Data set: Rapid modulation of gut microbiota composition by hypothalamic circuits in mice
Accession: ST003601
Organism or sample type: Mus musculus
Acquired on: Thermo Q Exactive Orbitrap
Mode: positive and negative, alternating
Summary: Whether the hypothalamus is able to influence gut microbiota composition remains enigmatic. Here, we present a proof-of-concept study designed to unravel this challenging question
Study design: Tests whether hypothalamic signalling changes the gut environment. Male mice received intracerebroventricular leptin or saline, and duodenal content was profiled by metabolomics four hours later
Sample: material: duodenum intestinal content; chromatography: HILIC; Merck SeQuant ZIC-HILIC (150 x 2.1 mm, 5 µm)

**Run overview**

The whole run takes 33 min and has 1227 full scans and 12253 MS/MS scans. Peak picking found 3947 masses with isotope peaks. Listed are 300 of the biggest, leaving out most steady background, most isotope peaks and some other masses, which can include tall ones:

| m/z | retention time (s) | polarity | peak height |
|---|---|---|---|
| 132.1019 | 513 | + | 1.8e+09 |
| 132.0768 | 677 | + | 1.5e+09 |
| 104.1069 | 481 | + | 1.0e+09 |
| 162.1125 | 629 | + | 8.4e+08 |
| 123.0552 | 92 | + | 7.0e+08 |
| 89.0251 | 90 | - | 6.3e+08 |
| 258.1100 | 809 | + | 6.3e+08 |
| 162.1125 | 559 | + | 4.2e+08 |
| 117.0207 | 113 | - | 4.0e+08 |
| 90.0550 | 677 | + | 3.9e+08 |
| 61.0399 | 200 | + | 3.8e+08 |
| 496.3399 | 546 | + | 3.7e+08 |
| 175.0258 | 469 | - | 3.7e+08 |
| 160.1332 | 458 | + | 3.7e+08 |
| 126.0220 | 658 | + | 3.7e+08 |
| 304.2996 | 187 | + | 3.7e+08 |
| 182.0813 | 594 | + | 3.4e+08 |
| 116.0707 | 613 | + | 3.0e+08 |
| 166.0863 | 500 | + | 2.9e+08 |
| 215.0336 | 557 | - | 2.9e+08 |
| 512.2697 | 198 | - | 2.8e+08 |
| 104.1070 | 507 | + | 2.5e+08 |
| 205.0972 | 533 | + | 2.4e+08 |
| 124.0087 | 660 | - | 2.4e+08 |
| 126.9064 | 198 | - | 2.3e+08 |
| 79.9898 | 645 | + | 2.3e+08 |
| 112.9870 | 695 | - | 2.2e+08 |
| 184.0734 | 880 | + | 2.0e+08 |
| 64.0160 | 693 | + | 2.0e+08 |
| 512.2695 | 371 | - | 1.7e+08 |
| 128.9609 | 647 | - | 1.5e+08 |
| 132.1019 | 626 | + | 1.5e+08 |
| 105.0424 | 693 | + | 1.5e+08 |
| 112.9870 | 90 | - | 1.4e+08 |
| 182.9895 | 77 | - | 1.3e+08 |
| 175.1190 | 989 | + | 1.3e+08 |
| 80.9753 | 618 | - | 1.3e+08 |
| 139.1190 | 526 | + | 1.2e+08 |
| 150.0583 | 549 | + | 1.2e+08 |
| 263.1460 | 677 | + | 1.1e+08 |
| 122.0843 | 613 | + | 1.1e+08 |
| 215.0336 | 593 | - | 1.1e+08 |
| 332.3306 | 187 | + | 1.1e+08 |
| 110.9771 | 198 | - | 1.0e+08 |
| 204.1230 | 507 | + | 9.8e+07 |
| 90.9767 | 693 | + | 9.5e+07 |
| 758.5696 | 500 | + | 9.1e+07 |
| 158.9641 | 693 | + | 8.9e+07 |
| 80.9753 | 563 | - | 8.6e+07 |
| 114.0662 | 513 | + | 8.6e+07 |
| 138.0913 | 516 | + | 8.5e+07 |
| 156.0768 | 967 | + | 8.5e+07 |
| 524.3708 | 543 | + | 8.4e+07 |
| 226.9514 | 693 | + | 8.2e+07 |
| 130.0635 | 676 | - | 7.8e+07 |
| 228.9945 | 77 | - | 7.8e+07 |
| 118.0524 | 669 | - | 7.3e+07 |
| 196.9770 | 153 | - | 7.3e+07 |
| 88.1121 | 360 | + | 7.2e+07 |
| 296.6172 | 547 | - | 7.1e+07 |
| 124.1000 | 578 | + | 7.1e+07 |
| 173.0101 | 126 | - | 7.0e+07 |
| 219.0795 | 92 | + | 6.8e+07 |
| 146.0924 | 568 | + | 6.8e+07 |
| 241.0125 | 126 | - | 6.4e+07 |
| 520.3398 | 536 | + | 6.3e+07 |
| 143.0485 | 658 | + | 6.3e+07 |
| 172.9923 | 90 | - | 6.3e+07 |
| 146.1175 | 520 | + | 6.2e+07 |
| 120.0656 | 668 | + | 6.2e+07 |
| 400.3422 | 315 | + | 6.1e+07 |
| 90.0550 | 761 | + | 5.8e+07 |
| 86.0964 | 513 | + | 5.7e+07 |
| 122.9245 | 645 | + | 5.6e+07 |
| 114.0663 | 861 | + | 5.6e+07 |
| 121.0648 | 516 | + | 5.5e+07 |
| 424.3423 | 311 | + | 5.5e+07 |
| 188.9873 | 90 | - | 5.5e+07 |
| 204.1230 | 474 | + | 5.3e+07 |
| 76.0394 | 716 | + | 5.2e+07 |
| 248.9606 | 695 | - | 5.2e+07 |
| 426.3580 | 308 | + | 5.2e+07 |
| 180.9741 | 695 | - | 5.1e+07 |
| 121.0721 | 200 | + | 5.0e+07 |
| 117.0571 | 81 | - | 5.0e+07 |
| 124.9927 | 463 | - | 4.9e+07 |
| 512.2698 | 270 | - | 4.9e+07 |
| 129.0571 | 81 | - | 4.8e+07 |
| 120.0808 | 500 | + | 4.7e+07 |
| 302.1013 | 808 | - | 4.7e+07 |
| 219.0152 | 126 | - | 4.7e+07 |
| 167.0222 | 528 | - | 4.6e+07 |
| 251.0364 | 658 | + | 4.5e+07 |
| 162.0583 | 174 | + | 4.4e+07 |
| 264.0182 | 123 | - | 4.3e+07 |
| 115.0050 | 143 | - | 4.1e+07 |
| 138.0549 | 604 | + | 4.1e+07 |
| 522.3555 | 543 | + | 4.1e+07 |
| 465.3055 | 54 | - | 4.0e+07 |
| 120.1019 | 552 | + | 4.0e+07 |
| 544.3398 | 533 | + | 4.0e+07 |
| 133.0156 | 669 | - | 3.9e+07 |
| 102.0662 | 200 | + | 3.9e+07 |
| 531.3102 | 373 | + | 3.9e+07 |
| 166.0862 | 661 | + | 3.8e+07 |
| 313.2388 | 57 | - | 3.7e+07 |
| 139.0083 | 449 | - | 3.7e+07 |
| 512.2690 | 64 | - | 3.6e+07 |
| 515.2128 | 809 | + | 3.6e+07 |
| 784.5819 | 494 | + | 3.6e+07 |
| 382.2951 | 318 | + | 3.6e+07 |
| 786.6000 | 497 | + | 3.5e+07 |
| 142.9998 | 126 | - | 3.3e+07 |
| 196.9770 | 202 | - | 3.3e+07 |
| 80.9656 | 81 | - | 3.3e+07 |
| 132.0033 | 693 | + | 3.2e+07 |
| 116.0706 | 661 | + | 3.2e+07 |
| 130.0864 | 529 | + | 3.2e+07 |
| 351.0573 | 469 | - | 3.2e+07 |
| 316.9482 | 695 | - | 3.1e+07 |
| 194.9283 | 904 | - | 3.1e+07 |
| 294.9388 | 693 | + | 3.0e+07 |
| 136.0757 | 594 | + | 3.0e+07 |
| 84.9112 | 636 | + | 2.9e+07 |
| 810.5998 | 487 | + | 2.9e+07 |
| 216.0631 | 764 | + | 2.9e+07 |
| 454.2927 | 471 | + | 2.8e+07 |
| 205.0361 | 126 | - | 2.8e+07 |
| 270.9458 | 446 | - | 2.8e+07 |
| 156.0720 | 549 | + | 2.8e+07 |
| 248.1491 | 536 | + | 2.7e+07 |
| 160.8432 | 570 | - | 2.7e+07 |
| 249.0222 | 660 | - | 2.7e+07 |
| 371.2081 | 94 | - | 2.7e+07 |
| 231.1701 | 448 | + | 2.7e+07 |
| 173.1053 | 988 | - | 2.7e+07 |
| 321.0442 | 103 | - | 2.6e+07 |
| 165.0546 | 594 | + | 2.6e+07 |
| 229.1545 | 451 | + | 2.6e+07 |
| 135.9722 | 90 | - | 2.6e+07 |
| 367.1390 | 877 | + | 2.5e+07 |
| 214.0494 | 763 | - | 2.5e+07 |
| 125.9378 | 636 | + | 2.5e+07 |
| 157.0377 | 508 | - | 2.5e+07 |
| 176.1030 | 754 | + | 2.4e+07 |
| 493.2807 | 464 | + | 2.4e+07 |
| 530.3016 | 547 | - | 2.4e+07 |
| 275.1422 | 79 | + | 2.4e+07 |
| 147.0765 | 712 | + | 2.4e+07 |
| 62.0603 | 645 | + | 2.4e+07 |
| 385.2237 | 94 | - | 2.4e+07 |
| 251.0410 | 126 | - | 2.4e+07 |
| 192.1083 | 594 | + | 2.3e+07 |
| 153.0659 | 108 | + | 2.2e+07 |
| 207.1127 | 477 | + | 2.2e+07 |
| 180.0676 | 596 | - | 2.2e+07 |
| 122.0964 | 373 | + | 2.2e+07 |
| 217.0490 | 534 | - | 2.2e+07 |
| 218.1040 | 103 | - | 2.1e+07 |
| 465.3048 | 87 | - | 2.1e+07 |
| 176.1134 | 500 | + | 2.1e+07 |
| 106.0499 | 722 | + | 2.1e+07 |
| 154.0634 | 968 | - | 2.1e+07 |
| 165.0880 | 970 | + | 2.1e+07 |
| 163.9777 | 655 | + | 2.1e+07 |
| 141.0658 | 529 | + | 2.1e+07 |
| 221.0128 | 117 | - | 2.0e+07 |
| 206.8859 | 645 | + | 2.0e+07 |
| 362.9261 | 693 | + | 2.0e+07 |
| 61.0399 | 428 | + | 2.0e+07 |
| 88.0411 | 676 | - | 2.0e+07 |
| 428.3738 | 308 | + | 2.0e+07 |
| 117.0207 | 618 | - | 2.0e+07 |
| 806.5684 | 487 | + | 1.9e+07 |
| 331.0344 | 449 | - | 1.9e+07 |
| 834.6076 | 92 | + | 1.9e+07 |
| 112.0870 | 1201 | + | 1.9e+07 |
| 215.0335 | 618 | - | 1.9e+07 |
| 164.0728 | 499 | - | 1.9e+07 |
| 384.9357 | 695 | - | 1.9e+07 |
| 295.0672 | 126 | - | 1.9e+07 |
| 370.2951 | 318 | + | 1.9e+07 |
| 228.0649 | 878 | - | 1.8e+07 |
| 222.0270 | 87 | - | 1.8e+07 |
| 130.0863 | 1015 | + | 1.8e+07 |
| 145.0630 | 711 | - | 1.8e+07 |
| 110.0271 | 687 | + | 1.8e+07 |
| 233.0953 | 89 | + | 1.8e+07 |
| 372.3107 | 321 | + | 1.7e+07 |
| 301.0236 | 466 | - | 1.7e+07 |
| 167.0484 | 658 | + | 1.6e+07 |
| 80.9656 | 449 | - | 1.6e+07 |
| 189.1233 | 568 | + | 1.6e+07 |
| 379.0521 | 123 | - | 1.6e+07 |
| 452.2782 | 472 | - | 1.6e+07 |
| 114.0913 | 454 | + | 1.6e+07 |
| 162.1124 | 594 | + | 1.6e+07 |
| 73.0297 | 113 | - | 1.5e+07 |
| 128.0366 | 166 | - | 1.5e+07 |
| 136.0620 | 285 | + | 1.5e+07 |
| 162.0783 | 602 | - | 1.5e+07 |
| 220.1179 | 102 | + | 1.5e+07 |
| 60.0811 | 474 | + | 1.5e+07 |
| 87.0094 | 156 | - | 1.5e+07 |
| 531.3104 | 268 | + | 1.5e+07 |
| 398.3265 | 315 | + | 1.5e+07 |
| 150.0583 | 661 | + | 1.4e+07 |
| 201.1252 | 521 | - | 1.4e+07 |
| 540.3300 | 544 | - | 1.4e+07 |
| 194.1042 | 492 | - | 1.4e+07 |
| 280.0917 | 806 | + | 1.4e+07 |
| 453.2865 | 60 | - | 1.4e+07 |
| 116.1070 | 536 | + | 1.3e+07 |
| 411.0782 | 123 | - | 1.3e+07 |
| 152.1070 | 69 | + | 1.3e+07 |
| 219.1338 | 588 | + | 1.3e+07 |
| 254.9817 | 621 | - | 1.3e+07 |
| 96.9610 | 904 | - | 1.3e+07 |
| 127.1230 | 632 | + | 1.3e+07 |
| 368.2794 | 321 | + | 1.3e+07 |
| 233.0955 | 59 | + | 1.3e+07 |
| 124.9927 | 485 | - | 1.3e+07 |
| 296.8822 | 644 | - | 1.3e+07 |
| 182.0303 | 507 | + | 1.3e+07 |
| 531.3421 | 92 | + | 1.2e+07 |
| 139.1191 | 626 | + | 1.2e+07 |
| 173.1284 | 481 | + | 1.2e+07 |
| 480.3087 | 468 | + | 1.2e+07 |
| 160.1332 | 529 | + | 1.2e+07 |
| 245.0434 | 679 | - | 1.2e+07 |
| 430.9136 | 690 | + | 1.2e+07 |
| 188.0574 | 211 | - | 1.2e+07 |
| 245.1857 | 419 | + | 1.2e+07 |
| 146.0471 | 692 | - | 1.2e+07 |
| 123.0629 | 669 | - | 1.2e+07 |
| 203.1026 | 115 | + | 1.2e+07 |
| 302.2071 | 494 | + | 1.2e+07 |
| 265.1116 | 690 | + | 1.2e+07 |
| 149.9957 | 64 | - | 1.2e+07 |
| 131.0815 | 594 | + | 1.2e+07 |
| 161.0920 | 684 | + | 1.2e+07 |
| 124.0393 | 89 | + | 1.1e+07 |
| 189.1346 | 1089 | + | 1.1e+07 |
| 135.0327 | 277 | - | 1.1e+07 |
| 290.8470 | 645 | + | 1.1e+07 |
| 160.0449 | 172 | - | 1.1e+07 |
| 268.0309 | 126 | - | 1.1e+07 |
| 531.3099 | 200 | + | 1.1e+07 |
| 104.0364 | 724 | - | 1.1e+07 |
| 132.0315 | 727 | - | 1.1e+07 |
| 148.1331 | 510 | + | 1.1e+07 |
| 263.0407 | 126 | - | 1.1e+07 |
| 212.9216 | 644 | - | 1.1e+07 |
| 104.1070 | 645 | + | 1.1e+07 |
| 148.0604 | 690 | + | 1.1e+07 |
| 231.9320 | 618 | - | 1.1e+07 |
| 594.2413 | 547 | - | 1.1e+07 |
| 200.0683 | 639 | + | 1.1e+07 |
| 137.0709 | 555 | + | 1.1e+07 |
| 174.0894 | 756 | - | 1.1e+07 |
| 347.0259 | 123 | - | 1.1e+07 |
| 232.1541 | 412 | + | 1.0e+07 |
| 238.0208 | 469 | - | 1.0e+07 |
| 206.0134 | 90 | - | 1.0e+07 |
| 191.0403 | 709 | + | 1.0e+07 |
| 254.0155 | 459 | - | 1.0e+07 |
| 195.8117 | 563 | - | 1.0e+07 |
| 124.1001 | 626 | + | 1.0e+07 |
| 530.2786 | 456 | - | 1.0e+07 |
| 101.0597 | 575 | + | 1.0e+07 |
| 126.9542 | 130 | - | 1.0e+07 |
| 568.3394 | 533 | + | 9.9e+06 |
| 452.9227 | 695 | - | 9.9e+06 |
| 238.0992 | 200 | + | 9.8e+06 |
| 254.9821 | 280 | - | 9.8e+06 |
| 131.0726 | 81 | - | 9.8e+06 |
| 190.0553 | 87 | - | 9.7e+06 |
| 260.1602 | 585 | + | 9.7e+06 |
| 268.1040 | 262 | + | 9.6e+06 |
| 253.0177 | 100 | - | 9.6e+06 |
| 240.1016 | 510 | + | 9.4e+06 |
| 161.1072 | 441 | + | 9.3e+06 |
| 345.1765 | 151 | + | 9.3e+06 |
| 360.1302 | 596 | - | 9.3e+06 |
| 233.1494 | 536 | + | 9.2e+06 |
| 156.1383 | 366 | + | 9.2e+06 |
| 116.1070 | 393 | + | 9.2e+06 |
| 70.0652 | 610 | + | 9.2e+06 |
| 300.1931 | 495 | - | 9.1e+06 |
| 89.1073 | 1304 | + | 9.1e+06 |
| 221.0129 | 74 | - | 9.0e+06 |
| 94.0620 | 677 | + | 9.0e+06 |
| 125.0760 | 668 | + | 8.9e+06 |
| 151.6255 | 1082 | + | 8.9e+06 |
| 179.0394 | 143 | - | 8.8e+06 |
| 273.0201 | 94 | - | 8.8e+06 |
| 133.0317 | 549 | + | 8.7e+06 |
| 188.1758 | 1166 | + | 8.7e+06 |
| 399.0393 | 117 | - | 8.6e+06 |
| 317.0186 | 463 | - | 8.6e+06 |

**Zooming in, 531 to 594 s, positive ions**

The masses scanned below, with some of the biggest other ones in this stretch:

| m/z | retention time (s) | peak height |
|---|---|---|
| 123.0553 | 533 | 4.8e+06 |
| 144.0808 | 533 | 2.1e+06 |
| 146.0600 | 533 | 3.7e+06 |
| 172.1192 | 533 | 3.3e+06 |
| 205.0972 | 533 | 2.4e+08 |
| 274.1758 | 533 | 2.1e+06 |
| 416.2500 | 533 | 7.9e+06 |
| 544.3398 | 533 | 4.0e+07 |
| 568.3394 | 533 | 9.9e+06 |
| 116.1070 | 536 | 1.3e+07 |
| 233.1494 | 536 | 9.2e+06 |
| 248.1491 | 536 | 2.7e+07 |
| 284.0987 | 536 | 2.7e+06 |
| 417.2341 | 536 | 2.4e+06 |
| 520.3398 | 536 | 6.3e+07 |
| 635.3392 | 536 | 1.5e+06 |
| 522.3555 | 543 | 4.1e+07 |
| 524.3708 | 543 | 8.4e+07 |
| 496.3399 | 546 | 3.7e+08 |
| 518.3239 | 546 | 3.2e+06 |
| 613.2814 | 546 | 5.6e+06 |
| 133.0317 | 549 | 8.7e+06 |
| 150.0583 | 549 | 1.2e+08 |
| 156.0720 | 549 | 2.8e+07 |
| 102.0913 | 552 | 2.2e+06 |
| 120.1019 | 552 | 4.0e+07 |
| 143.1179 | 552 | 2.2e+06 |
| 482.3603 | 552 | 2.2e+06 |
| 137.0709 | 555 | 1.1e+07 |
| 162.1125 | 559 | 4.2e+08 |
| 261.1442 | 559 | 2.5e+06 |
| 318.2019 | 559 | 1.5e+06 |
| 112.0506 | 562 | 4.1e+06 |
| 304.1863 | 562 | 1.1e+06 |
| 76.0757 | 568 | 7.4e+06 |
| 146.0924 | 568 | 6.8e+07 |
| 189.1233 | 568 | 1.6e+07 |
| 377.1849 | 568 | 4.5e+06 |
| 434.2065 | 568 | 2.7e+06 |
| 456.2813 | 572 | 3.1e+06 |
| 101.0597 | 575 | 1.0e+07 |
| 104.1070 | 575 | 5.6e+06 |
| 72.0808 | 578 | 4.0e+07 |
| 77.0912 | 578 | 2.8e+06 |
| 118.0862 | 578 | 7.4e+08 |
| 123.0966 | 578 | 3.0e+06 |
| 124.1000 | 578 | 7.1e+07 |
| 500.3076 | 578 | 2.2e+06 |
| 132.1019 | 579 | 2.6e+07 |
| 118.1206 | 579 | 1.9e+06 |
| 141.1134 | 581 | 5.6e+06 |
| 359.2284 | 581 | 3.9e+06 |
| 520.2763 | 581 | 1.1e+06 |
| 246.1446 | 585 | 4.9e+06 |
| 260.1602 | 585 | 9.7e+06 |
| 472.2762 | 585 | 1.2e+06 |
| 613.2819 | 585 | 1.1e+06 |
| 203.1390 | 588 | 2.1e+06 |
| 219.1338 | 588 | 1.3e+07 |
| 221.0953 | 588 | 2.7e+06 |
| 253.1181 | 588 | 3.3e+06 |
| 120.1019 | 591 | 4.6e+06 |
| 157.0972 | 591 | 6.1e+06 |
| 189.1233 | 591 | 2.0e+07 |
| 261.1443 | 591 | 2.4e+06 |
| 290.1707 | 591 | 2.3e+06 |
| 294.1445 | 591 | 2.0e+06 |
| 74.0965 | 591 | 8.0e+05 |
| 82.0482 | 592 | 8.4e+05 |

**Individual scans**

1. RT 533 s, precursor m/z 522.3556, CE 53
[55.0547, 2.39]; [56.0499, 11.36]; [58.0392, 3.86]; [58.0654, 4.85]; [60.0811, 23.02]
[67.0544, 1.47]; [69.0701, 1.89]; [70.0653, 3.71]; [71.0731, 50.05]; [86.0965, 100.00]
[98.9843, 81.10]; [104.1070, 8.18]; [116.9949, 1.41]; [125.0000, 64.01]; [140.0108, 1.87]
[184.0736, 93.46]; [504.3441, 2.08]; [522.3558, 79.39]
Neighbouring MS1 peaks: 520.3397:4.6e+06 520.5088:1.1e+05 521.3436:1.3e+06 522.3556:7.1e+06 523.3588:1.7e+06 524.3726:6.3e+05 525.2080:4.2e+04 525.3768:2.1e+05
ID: [M+H]+ of LPC 18:1, C26H52NO7P (rule-based lipid annotation).
Assigned peaks: 522.3558 C26H53NO7P+ (precursor); 184.0736 C5H15NO4P+; 125.0000 C2H6O4P+; 104.1070 C5H14NO+; 98.9843 H4O4P+; 86.0965 C5H12N+; 60.0811 C3H10N+; 58.0654 C3H8N+; 56.0499 C3H6N+

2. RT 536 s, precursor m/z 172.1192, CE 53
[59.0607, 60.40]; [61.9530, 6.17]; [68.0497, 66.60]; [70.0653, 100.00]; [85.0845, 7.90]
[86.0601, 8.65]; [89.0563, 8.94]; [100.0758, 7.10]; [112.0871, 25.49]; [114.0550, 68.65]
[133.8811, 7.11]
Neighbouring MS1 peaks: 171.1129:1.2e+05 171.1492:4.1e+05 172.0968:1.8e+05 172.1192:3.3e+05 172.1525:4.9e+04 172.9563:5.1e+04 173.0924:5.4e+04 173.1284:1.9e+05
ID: Ion C6H14N5O+, likely [M+H]+ of C6H13N5O; structure open. (p = 0.86).
Ranked candidates for C6H13N5O [M+H]+: Moroxydine, N=C(N=C(N)N)N1CCOCC1: 15%; something else: 85%
Assigned peaks: 112.0871 C5H10N3+ (loss of CH4N2O); 86.0601 C4H8NO+ (loss of C2H6N4); 70.0653 C4H8N+; 68.0497 C4H6N+; 59.0607 C2H7N2+

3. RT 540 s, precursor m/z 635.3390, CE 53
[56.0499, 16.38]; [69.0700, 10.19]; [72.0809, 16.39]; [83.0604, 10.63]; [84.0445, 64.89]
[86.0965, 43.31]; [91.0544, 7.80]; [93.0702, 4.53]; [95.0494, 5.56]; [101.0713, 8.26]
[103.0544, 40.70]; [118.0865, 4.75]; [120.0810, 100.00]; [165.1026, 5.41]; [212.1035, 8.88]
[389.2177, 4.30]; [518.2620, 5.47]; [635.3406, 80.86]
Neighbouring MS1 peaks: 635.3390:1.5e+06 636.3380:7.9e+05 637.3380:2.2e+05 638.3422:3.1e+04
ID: Fragments with one fitting formula: 165.1026 C9H13N2O+, 120.0810 C8H10N+, 103.0544 C8H7+, 101.0713 C4H9N2O+, 95.0494 C6H7O+, 91.0544 C7H7+, 86.0965 C5H12N+, 84.0445 C4H6NO+, 83.0604 C4H7N2+, 72.0809 C4H10N+, 69.0700 C5H9+, 56.0499 C3H6N+. Formula candidates: C29H51N2O13+ 0.30. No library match.

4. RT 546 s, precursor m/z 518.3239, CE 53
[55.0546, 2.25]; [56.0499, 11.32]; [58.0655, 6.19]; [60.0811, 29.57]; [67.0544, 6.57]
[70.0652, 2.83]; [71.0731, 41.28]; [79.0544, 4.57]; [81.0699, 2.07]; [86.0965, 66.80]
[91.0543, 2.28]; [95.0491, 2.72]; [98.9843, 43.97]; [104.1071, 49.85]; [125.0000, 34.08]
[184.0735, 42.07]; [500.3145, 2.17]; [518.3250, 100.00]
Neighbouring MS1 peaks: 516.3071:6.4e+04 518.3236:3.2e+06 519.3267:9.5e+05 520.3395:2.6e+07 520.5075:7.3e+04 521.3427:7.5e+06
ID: Ion formula C26H49NO7P+; adduct and structure open. (p = 0.99). Class: Glycerophospholipids.
Assigned peaks: 518.3250 C26H49NO7P+ (precursor); 184.0735 C5H15NO4P+; 125.0000 C2H6O4P+; 104.1071 C5H14NO+; 98.9843 H4O4P+; 95.0491 C6H7O+; 86.0965 C5H12N+; 79.0544 C6H7+; 70.0652 C4H8N+; 67.0544 C5H7+; 60.0811 C3H10N+; 58.0655 C3H8N+; 56.0499 C3H6N+

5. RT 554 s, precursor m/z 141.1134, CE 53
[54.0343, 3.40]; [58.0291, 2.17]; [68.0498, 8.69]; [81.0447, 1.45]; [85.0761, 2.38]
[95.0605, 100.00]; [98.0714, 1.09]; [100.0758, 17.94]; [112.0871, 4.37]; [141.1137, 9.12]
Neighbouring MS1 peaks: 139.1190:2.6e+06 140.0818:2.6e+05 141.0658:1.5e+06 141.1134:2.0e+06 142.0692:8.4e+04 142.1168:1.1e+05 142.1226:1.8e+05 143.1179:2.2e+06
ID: Ion C6H13N4+, likely [M+H]+ of C6H12N4; structure open. (p = 0.98).
Ranked candidates for C6H12N4 [M+H]+: Methenamine, C1N2CN3CN1CN(C2)C3: 49%; 1,3,5-triazatricyclo[3.3.1.03,7]nonan-7-amine, NC12CN3CN(CN1C3)C2: 12%; 1,2,3,4,5,6,7,8-octahydropyrazino[2,3-b]pyrazine, C1CNC2=C(N1)NCCN2: 4%; something else: 35%
Assigned peaks: 141.1137 C6H13N4+ (precursor); 112.0871 C5H10N3+ (loss of CH3N); 95.0605 C5H7N2+ (loss of CH6N2); 68.0498 C4H6N+ (loss of C2H7N3)

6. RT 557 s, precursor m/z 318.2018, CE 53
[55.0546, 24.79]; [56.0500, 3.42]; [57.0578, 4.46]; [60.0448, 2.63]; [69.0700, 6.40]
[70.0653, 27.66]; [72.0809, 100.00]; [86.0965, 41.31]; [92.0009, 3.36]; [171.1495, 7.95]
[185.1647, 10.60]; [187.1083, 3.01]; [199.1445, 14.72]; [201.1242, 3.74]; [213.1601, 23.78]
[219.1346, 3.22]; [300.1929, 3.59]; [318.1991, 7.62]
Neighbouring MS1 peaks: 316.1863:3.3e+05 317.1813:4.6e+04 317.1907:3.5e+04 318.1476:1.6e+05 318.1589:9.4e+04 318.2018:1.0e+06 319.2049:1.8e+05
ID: Ion C14H28N3O5+, likely [M+H]+ of C14H27N3O5; structure open. (p = 0.95). Class: Polypeptides.
Ranked candidates for C14H27N3O5 [M+H]+: Val-Ile-Ser, CCC(C)C(NC(=O)C(N)C(C)C)C(=O)NC(CO)C(=O)O: 13%; Val-Leu-Ser, CC(C)CC(NC(=O)C(N)C(C)C)C(=O)NC(CO)C(=O)O: 6%; Ile-Val-Ser, CCC(C)C(N)C(=O)NC(C(=O)NC(CO)C(=O)O)C(C)C: 6%; Leu-Val-Ser, CC(C)CC(N)C(=O)NC(C(=O)NC(CO)C(=O)O)C(C)C: 3%; something else: 72%
Assigned peaks: 318.1991 C14H28N3O5+ (precursor); 213.1601 C11H21N2O2+; 199.1445 C10H19N2O2+; 185.1647 C10H21N2O+; 171.1495 C9H19N2O+; 86.0965 C5H12N+; 72.0809 C4H10N+; 70.0653 C4H8N+; 69.0700 C5H9+; 55.0546 C4H7+

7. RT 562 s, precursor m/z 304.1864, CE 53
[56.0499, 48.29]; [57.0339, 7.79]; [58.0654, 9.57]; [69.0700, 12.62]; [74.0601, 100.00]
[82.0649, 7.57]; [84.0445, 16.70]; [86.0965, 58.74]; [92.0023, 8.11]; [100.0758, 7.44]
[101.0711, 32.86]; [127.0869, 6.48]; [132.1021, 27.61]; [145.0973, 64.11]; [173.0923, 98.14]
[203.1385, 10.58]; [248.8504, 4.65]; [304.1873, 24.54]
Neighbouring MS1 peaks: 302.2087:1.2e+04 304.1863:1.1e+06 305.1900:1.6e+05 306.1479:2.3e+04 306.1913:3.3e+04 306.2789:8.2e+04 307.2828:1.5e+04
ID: Ion C13H26N3O5+, likely [M+H]+ of C13H25N3O5; structure open. (p = 0.97).
Ranked candidates for C13H25N3O5 [M+H]+: Thr-Ala-Ile, CCC(C)C(NC(=O)C(C)NC(=O)C(N)C(C)O)C(=O)O: 26%; Thr-Ala-Leu, CC(C)CC(NC(=O)C(C)NC(=O)C(N)C(C)O)C(=O)O: 9%; something else: 65%
Assigned peaks: 304.1873 C13H26N3O5+ (precursor); 203.1385 C9H19N2O3+; 173.0923 C7H13N2O3+; 145.0973 C6H13N2O2+; 132.1021 C6H14NO2+; 127.0869 C6H11N2O+; 101.0711 C4H9N2O+; 100.0758 C5H10NO+; 86.0965 C5H12N+; 84.0445 C4H6NO+; 82.0649 C5H8N+; 74.0601 C3H8NO+; 69.0700 C5H9+; 58.0654 C3H8N+; 57.0339 C3H5O+; 56.0499 C3H6N+

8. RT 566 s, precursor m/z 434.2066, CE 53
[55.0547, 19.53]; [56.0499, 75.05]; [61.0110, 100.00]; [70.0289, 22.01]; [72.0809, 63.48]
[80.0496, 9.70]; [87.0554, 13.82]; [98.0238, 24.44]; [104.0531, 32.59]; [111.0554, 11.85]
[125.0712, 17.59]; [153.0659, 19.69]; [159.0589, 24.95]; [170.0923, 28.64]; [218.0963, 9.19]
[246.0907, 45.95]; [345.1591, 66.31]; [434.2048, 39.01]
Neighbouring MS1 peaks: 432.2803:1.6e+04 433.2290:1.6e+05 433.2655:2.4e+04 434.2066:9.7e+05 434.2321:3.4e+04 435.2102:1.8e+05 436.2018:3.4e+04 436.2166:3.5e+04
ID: Ion C17H32N5O6S+, likely [M+H]+ of C17H31N5O6S; structure open. (p = 0.99). Class: Carboxylic acids and derivatives.
Ranked candidates for C17H31N5O6S [M+H]+: CSCCC(NC(=O)C(N)CC(N)=O)C(=O)NC(C(=O)NC(C)C(=O)O)C(C)C (in silico): 18%; something else: 82%
Assigned peaks: 434.2048 C17H32N5O6S+ (precursor); 345.1591 C14H25N4O4S+ (loss of C3H7NO2); 246.0907 C9H16N3O3S+; 170.0923 C7H12N3O2+; 159.0589 C6H11N2OS+; 153.0659 C7H9N2O2+; 125.0712 C6H9N2O+; 111.0554 C5H7N2O+; 104.0531 C4H10NS+; 98.0238 C4H4NO2+; 87.0554 C3H7N2O+; 80.0496 C5H6N+; 72.0809 C4H10N+; 70.0289 C3H4NO+; 61.0110 C2H5S+; 56.0499 C3H6N+; 55.0547 C4H7+

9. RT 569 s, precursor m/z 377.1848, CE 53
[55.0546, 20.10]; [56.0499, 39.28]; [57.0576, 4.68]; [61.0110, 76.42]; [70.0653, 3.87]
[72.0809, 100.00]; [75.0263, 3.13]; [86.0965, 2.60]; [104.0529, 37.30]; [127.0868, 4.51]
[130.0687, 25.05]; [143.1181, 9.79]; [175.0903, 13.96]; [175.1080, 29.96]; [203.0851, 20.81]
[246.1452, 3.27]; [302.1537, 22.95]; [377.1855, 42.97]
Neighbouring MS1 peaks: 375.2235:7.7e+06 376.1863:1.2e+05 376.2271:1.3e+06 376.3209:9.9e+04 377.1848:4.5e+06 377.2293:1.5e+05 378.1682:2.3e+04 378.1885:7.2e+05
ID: Ion C15H29N4O5S+, likely [M+H]+ of C15H28N4O5S; structure open. (p = 0.96).
Ranked candidates for C15H28N4O5S [M+H]+: CSCCC(N)C(=O)NC(C)C(=O)NC(C(=O)NCC(=O)O)C(C)C (in silico): 20%; something else: 80%
Assigned peaks: 377.1855 C15H29N4O5S+ (precursor); 302.1537 C13H24N3O3S+ (loss of C2H5NO2); 203.0851 C8H15N2O2S+; 175.1080 C7H15N2O3+; 175.0903 C7H15N2OS+; 143.1181 C7H15N2O+; 130.0687 C6H12NS+; 127.0868 C6H11N2O+; 104.0529 C4H10NS+; 72.0809 C4H10N+; 61.0110 C2H5S+; 56.0499 C3H6N+; 55.0546 C4H7+

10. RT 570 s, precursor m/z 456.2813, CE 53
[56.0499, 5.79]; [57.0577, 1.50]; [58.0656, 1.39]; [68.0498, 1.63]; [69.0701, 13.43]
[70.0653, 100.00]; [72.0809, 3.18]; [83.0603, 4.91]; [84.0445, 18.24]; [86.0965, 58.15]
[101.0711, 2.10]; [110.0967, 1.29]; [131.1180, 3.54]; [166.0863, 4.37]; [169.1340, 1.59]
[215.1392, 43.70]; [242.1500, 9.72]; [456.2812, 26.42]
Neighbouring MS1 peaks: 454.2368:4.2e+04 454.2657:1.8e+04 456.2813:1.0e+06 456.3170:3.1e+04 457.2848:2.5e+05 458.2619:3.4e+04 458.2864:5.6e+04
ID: Ion formula C21H38N5O6+; adduct and structure open. (p = 1.00).
Assigned peaks: 456.2812 C21H38N5O6+ (precursor); 242.1500 C11H20N3O3+; 215.1392 C10H19N2O3+; 166.0863 C9H12NO2+; 86.0965 C5H12N+; 84.0445 C4H6NO+; 83.0603 C4H7N2+; 70.0653 C4H8N+; 69.0701 C5H9+; 56.0499 C3H6N+

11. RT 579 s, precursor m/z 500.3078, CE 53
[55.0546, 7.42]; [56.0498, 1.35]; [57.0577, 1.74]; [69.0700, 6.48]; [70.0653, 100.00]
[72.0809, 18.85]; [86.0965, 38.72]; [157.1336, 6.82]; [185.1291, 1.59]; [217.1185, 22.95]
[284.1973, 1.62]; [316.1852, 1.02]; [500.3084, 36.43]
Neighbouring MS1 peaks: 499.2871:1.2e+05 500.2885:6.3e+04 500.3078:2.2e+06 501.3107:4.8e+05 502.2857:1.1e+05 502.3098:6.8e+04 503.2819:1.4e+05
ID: Ion formula C23H42N5O7+; adduct and structure open. (p = 0.99). Class: Polypeptides.
Assigned peaks: 500.3084 C23H42N5O7+ (precursor); 217.1185 C9H17N2O4+; 157.1336 C8H17N2O+; 86.0965 C5H12N+; 72.0809 C4H10N+; 70.0653 C4H8N+; 69.0700 C5H9+; 55.0546 C4H7+

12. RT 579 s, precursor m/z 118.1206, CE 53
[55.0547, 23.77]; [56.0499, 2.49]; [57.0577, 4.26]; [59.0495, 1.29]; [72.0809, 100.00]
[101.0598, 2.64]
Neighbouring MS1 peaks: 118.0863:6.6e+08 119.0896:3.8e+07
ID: Fragments with one fitting formula: 72.0809 C4H10N+. No confident formula. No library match. The spectrum may be mixed.

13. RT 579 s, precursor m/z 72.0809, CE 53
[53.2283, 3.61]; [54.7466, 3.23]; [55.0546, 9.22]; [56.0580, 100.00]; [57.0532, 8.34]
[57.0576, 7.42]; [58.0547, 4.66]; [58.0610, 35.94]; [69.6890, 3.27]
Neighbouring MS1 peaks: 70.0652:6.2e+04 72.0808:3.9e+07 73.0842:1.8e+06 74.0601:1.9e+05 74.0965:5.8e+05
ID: Best ion formula, uncertain: C4H10N+. This scan alone may not settle the call. Much of the strong signal is not assigned to this ion.

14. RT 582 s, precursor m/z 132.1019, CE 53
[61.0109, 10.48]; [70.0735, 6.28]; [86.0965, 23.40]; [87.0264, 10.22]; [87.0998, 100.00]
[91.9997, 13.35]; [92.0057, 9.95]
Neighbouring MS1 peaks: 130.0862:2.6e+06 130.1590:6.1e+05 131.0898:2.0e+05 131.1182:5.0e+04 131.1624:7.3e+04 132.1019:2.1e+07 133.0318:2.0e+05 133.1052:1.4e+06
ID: Ion C6H14NO2+, likely [M+H]+ of C6H13NO2; structure open. Much of the strong signal is not assigned to this ion.

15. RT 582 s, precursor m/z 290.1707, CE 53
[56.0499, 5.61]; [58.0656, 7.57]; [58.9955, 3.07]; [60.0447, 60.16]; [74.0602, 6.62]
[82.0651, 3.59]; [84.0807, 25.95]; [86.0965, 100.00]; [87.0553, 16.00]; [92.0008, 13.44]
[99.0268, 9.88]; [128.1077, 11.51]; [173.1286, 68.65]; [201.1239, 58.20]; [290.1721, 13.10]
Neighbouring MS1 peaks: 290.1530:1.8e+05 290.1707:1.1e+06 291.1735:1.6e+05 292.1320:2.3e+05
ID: Ion C12H24N3O5+, likely [M+H]+ of C12H23N3O5; structure open. (p = 0.94).
Ranked candidates for C12H23N3O5 [M+H]+: Ser-Ile-Ala, CCC(C)C(NC(=O)C(N)CO)C(=O)NC(C)C(=O)O: 7%; Leu-Ser-Ala, CC(C)CC(N)C(=O)NC(CO)C(=O)NC(C)C(=O)O: 5%; Ser-Leu-Ala, CC(C)CC(NC(=O)C(N)CO)C(=O)NC(C)C(=O)O: 5%; something else: 83%
Assigned peaks: 290.1721 C12H24N3O5+ (precursor); 201.1239 C9H17N2O3+ (loss of C3H7NO2); 173.1286 C8H17N2O2+; 128.1077 C7H14NO+; 92.0008 C4N2O+•; 87.0553 C3H7N2O+; 86.0965 C5H12N+; 84.0807 C5H10N+; 74.0602 C3H8NO+; 60.0447 C2H6NO+; 58.0656 C3H8N+; 56.0499 C3H6N+

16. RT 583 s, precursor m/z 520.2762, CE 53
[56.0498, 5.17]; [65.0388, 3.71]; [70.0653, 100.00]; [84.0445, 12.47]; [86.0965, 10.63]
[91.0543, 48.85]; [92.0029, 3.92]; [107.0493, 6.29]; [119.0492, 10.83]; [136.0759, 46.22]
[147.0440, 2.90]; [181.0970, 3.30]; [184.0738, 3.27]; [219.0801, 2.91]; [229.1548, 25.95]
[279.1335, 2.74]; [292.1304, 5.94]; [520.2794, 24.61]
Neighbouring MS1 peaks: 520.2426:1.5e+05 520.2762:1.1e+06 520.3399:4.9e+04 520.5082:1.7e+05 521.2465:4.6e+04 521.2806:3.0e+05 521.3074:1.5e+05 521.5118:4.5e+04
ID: Ion C25H38N5O7+, likely [M+H]+ of C25H37N5O7; structure open. (p = 0.99).
Assigned peaks: 520.2794 C25H38N5O7+ (precursor); 292.1304 C14H18N3O4+; 229.1548 C11H21N2O3+; 136.0759 C8H10NO+; 119.0492 C8H7O+; 107.0493 C7H7O+; 91.0543 C7H7+; 86.0965 C5H12N+; 84.0445 C4H6NO+; 70.0653 C4H8N+; 56.0498 C3H6N+

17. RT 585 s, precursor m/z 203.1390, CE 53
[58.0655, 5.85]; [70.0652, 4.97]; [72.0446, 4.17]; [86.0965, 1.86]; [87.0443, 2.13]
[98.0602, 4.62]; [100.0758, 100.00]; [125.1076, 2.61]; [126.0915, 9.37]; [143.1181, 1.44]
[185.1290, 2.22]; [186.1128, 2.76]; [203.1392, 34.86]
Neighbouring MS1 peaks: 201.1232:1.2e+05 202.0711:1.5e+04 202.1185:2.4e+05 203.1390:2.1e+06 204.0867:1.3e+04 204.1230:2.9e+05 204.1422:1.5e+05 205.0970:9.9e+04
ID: [M+H]+ of C9H18N2O3; best candidate, uncertain: N-Acetylisoputreanine, CC(=O)NCCCNCCCC(=O)O. (p = 0.68). Class: Carboxylic acids and derivatives.
Ranked candidates for C9H18N2O3 [M+H]+: N-Acetylisoputreanine, CC(=O)NCCCNCCCC(=O)O: 68%; something else: 32%
Assigned peaks: 203.1392 C9H19N2O3+ (precursor); 126.0915 C7H12NO+ (loss of C2H7NO2); 100.0758 C5H10NO+; 98.0602 C5H8NO+; 72.0446 C3H6NO+; 70.0652 C4H8N+; 58.0655 C3H8N+

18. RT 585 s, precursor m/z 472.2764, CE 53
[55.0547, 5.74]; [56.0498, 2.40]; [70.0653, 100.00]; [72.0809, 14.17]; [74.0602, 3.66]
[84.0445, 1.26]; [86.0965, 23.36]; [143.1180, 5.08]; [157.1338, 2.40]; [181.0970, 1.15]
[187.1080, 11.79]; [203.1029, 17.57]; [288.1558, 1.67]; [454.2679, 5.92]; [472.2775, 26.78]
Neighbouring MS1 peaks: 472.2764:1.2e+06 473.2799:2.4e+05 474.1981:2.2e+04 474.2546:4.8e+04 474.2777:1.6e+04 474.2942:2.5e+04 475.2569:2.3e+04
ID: Ion C21H38N5O7+, likely [M+H]+ of C21H37N5O7; structure open. (p = 0.90). Class: Polypeptides.
Assigned peaks: 472.2775 C21H38N5O7+ (precursor); 454.2679 C21H36N5O6+ (loss of H2O); 203.1029 C8H15N2O4+; 187.1080 C8H15N2O3+; 143.1180 C7H15N2O+; 86.0965 C5H12N+; 72.0809 C4H10N+; 70.0653 C4H8N+; 55.0547 C4H7+

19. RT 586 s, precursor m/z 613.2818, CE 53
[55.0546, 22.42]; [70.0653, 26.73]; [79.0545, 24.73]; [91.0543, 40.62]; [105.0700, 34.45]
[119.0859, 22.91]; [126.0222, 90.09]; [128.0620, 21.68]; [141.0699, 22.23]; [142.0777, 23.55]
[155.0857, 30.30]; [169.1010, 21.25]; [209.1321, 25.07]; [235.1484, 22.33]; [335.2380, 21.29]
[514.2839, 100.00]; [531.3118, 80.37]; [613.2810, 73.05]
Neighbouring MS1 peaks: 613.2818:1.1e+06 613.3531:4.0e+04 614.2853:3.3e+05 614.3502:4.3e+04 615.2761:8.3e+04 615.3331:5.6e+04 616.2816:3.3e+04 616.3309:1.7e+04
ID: Best ion formula, uncertain: C26H49N2O10S2+. This spectrum alone may not be enough to confirm it. (p = 0.74).
Ranked candidates for C26H45NO10S2 [M+NH4]+: 3-Sulfocholyltaurine, CC(CCC(=O)NCCS(=O)(=O)O)C1CCC2C3C(O)CC4CC(OS(=O)(=O)O)CCC4(C)C3CC(O)C12C: 16%; CC(CCC(=O)NCCS(=O)(=O)O)C1CCC2C3C(OS(=O)(=O)O)CC4CC(O)CCC4(C)C3CC(O)C12C: 10%; something else: 74%
Assigned peaks: 613.2810 C26H49N2O10S2+ (precursor); 531.3118 C26H47N2O7S+ (loss of H2O3S); 514.2839 C26H44NO7S+; 335.2380 C24H31O+; 169.1010 C13H13+; 155.0857 C12H11+; 142.0777 C11H10+•; 141.0699 C11H9+; 128.0620 C10H8+•; 126.0222 C2H8NO3S+; 119.0859 C9H11+; 105.0700 C8H9+; 91.0543 C7H7+; 79.0545 C6H7+; 70.0653 C4H8N+; 55.0546 C4H7+

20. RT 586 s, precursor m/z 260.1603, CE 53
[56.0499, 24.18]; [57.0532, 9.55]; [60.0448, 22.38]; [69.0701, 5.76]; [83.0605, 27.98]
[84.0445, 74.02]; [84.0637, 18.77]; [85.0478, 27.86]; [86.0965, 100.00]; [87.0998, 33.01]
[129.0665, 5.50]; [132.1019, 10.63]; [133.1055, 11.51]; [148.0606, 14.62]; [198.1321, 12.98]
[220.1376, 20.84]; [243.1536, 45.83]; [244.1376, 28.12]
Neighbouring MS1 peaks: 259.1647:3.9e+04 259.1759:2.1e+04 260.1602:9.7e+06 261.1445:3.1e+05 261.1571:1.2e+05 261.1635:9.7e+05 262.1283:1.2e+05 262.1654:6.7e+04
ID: Ion C11H22N3O4+, likely [M+H]+ of C11H21N3O4; structure open. (p = 0.93). Class: Carboxylic acids and derivatives. This scan alone may not settle the call.
Ranked candidates for C11H21N3O4 [M+H]+: Gln-Ile, CCC(C)C(NC(=O)C(N)CCC(N)=O)C(=O)O: 9%; Gln-Leu, CC(C)CC(NC(=O)C(N)CCC(N)=O)C(=O)O: 5%; something else: 86%
Assigned peaks: 148.0606 C5H10NO4+; 132.1019 C6H14NO2+; 129.0665 C5H9N2O2+; 86.0965 C5H12N+; 84.0445 C4H6NO+; 83.0605 C4H7N2+; 69.0701 C5H9+; 60.0448 C2H6NO+; 56.0499 C3H6N+

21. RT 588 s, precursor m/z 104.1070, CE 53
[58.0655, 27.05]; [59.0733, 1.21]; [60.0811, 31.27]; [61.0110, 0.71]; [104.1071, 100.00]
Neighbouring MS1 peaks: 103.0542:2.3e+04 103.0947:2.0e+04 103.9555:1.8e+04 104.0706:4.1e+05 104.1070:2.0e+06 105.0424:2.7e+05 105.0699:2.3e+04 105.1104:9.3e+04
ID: Ion formula C5H14NO+; adduct and structure open. (p = 1.00). Class: Organonitrogen compounds. May be an in-source fragment.
Assigned peaks: 104.1071 C5H14NO+ (precursor); 60.0811 C3H10N+ (loss of C2H4O); 58.0655 C3H8N+ (loss of C2H6O)

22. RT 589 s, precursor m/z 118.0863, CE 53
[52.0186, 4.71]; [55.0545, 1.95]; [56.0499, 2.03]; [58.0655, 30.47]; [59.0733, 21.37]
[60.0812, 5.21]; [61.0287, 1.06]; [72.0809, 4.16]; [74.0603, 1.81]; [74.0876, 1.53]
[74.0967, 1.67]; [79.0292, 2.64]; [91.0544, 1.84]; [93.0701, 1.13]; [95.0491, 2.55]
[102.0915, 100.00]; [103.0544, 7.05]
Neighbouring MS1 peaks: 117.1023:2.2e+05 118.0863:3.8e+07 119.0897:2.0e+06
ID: Ion formula C5H12NO2+; adduct and structure open.

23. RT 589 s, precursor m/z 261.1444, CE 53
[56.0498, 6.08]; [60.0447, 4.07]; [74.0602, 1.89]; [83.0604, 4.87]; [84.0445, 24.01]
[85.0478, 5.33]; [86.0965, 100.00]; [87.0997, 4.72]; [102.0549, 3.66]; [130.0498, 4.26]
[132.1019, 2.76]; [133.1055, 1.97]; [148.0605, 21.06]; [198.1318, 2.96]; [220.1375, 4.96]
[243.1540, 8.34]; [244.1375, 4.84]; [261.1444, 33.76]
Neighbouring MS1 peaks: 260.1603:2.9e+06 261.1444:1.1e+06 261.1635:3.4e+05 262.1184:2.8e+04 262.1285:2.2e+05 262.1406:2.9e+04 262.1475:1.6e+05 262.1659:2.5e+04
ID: [M+H]+ of C11H20N2O5; probably Leu-Glu, CC(C)CC(N)C(=O)NC(CCC(=O)O)C(=O)O or a near isomer. (p = 0.85). Class: Carboxylic acids and derivatives.
Assigned peaks: 261.1444 C11H21N2O5+ (precursor); 148.0605 C5H10NO4+; 130.0498 C5H8NO3+; 86.0965 C5H12N+; 84.0445 C4H6NO+; 83.0604 C4H7N2+; 60.0447 C2H6NO+; 56.0498 C3H6N+

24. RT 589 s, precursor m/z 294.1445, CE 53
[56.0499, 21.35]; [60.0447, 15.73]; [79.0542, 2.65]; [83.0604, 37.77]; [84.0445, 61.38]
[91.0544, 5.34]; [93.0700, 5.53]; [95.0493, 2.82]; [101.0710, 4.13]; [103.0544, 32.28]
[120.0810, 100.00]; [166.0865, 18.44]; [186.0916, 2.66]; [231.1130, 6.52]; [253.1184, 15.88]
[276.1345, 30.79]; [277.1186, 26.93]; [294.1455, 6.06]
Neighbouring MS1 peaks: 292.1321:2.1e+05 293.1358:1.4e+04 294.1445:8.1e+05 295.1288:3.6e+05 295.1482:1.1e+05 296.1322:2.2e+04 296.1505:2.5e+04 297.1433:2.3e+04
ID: Tentatively Gln-Phe, NC(=O)CCC(N)C(=O)NC(Cc1ccccc1)C(=O)O or a related isomer (C14H19N3O4, [M+H]+). (p = 0.67).
Assigned peaks: 294.1455 C14H20N3O4+ (precursor); 277.1186 C14H17N2O4+ (loss of NH3); 276.1345 C14H18N3O3+ (loss of H2O); 253.1184 C12H17N2O4+ (loss of C2H3N); 231.1130 C13H15N2O2+ (loss of CH5NO2); 166.0865 C9H12NO2+; 120.0810 C8H10N+; 103.0544 C8H7+; 101.0710 C4H9N2O+; 93.0700 C7H9+; 91.0544 C7H7+; 84.0445 C4H6NO+; 83.0604 C4H7N2+; 60.0447 C2H6NO+; 56.0499 C3H6N+

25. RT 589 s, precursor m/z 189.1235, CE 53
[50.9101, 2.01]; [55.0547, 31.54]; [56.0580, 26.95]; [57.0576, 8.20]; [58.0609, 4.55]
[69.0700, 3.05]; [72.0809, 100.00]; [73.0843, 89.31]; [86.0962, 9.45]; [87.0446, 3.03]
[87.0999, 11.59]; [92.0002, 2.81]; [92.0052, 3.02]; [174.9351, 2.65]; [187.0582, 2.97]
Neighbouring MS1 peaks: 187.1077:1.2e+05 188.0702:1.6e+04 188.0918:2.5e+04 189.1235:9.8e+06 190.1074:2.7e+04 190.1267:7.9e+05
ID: Ion C8H17N2O3+, likely [M+H]+ of C8H16N2O3; structure open. (p = 0.99). Class: Carboxylic acids and derivatives.
Ranked candidates for C8H16N2O3 [M+H]+: Val-L-Ala, CC(NC(=O)C(N)C(C)C)C(=O)O: 40%; Ala-Val, CC(N)C(=O)NC(C(=O)O)C(C)C: 4%; something else: 56%
Assigned peaks: 86.0962 C5H12N+; 72.0809 C4H10N+; 55.0547 C4H7+

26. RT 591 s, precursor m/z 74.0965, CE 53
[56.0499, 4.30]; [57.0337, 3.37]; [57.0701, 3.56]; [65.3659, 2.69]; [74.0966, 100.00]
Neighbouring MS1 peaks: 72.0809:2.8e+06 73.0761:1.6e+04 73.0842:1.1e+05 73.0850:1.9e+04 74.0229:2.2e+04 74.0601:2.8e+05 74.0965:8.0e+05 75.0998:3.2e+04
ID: Best ion formula, uncertain: C4H12N+.

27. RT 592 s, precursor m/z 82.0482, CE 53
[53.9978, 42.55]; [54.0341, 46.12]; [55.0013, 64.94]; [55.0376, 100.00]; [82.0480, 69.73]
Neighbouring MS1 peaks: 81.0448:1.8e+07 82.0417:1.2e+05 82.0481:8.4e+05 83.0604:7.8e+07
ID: Ion formula C4H5N2+; adduct and structure open. What was isolated is the M+1 isotope of that ion.

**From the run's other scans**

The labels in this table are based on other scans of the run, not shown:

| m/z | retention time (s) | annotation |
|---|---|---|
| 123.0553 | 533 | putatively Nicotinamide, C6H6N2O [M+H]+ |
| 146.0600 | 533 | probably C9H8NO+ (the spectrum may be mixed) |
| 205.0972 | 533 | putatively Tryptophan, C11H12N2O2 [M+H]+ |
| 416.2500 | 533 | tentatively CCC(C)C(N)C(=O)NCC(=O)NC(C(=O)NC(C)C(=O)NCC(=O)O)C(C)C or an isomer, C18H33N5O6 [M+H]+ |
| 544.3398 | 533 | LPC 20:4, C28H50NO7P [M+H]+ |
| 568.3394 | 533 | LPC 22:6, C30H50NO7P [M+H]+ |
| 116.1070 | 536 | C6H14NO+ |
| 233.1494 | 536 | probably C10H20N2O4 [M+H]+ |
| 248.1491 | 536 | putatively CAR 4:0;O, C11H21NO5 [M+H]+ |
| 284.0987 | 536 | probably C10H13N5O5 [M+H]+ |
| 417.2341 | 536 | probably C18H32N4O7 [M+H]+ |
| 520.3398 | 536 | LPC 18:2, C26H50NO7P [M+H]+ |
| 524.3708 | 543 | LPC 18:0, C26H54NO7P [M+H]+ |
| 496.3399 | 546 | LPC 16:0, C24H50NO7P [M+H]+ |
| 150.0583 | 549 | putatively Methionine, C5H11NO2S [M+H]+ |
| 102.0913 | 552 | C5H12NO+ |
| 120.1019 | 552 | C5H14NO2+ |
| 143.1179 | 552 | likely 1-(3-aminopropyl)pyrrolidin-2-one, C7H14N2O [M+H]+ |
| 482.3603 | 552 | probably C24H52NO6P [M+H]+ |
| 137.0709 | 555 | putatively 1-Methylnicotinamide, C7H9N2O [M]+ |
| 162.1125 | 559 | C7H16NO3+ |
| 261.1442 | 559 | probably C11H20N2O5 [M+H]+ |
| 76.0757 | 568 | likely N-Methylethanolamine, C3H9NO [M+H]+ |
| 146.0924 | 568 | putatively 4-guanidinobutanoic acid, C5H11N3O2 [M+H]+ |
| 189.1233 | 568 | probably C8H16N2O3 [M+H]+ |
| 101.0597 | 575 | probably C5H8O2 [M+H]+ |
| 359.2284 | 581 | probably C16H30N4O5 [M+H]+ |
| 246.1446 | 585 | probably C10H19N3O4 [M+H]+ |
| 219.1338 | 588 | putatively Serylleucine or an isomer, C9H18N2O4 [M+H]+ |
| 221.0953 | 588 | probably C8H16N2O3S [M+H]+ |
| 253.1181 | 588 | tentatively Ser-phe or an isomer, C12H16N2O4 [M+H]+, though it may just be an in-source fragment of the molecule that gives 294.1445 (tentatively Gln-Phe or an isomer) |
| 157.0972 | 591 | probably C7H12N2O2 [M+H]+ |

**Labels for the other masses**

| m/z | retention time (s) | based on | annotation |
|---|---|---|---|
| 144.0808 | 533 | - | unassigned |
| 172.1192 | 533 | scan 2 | probably C6H13N5O [M+H]+ |
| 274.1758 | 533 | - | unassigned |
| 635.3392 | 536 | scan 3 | unassigned |
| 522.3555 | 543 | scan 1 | LPC 18:1, C26H52NO7P [M+H]+ |
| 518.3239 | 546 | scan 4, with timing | C26H49NO7P+, though it may just be [M+Na]+ of the molecule that gives 496.3399 (LPC 16:0) |
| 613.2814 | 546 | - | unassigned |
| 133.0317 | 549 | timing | probably [M+H-NH3]+ of the molecule that gives 150.0583 (putatively Methionine) |
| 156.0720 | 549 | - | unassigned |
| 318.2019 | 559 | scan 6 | probably C14H27N3O5 [M+H]+ |
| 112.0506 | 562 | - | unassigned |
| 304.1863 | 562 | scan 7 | probably C13H25N3O5 [M+H]+ |
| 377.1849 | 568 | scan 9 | probably C15H28N4O5S [M+H]+ |
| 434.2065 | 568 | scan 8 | probably C17H31N5O6S [M+H]+ |
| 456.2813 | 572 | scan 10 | C21H38N5O6+ |
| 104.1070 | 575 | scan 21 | C5H14NO+ |
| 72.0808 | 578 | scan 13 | tentatively C4H10N+ (the spectrum may be mixed) |
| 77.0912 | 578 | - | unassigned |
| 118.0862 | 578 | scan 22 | probably C5H12NO2+ |
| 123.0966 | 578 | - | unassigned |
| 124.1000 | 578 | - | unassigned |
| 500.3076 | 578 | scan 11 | C23H42N5O7+ |
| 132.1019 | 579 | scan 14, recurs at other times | probably C6H13NO2 [M+H]+ (the spectrum may be mixed) (perhaps background, or a peak's tail) |
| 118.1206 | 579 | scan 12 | unassigned |
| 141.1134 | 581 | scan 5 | probably C6H12N4 [M+H]+ |
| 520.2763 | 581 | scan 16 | probably C25H37N5O7 [M+H]+ |
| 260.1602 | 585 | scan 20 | probably C11H21N3O4 [M+H]+ |
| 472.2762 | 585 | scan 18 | probably C21H37N5O7 [M+H]+ |
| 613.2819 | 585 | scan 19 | tentatively C26H49N2O10S2+ |
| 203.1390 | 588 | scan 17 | tentatively N-Acetylisoputreanine, C9H18N2O3 [M+H]+ |
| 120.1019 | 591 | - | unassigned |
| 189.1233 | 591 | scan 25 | probably C8H16N2O3 [M+H]+ |
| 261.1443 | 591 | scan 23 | likely Leu-Glu or an isomer, C11H20N2O5 [M+H]+ |
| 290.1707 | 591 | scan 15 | probably C12H23N3O5 [M+H]+ |
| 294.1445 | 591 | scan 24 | tentatively Gln-Phe or an isomer, C14H19N3O4 [M+H]+ |
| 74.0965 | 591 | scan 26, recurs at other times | tentatively C4H12N+ (perhaps background, or a peak's tail) |
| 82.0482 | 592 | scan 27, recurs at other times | perhaps an isotope peak of C4H5N2+ (perhaps background, or a peak's tail) |

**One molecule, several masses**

- At 549 s, 2 masses probably come from one molecule, putatively Methionine (C5H11NO2S): 150.0583 [M+H]+ and 133.0317 [M+H-NH3]+.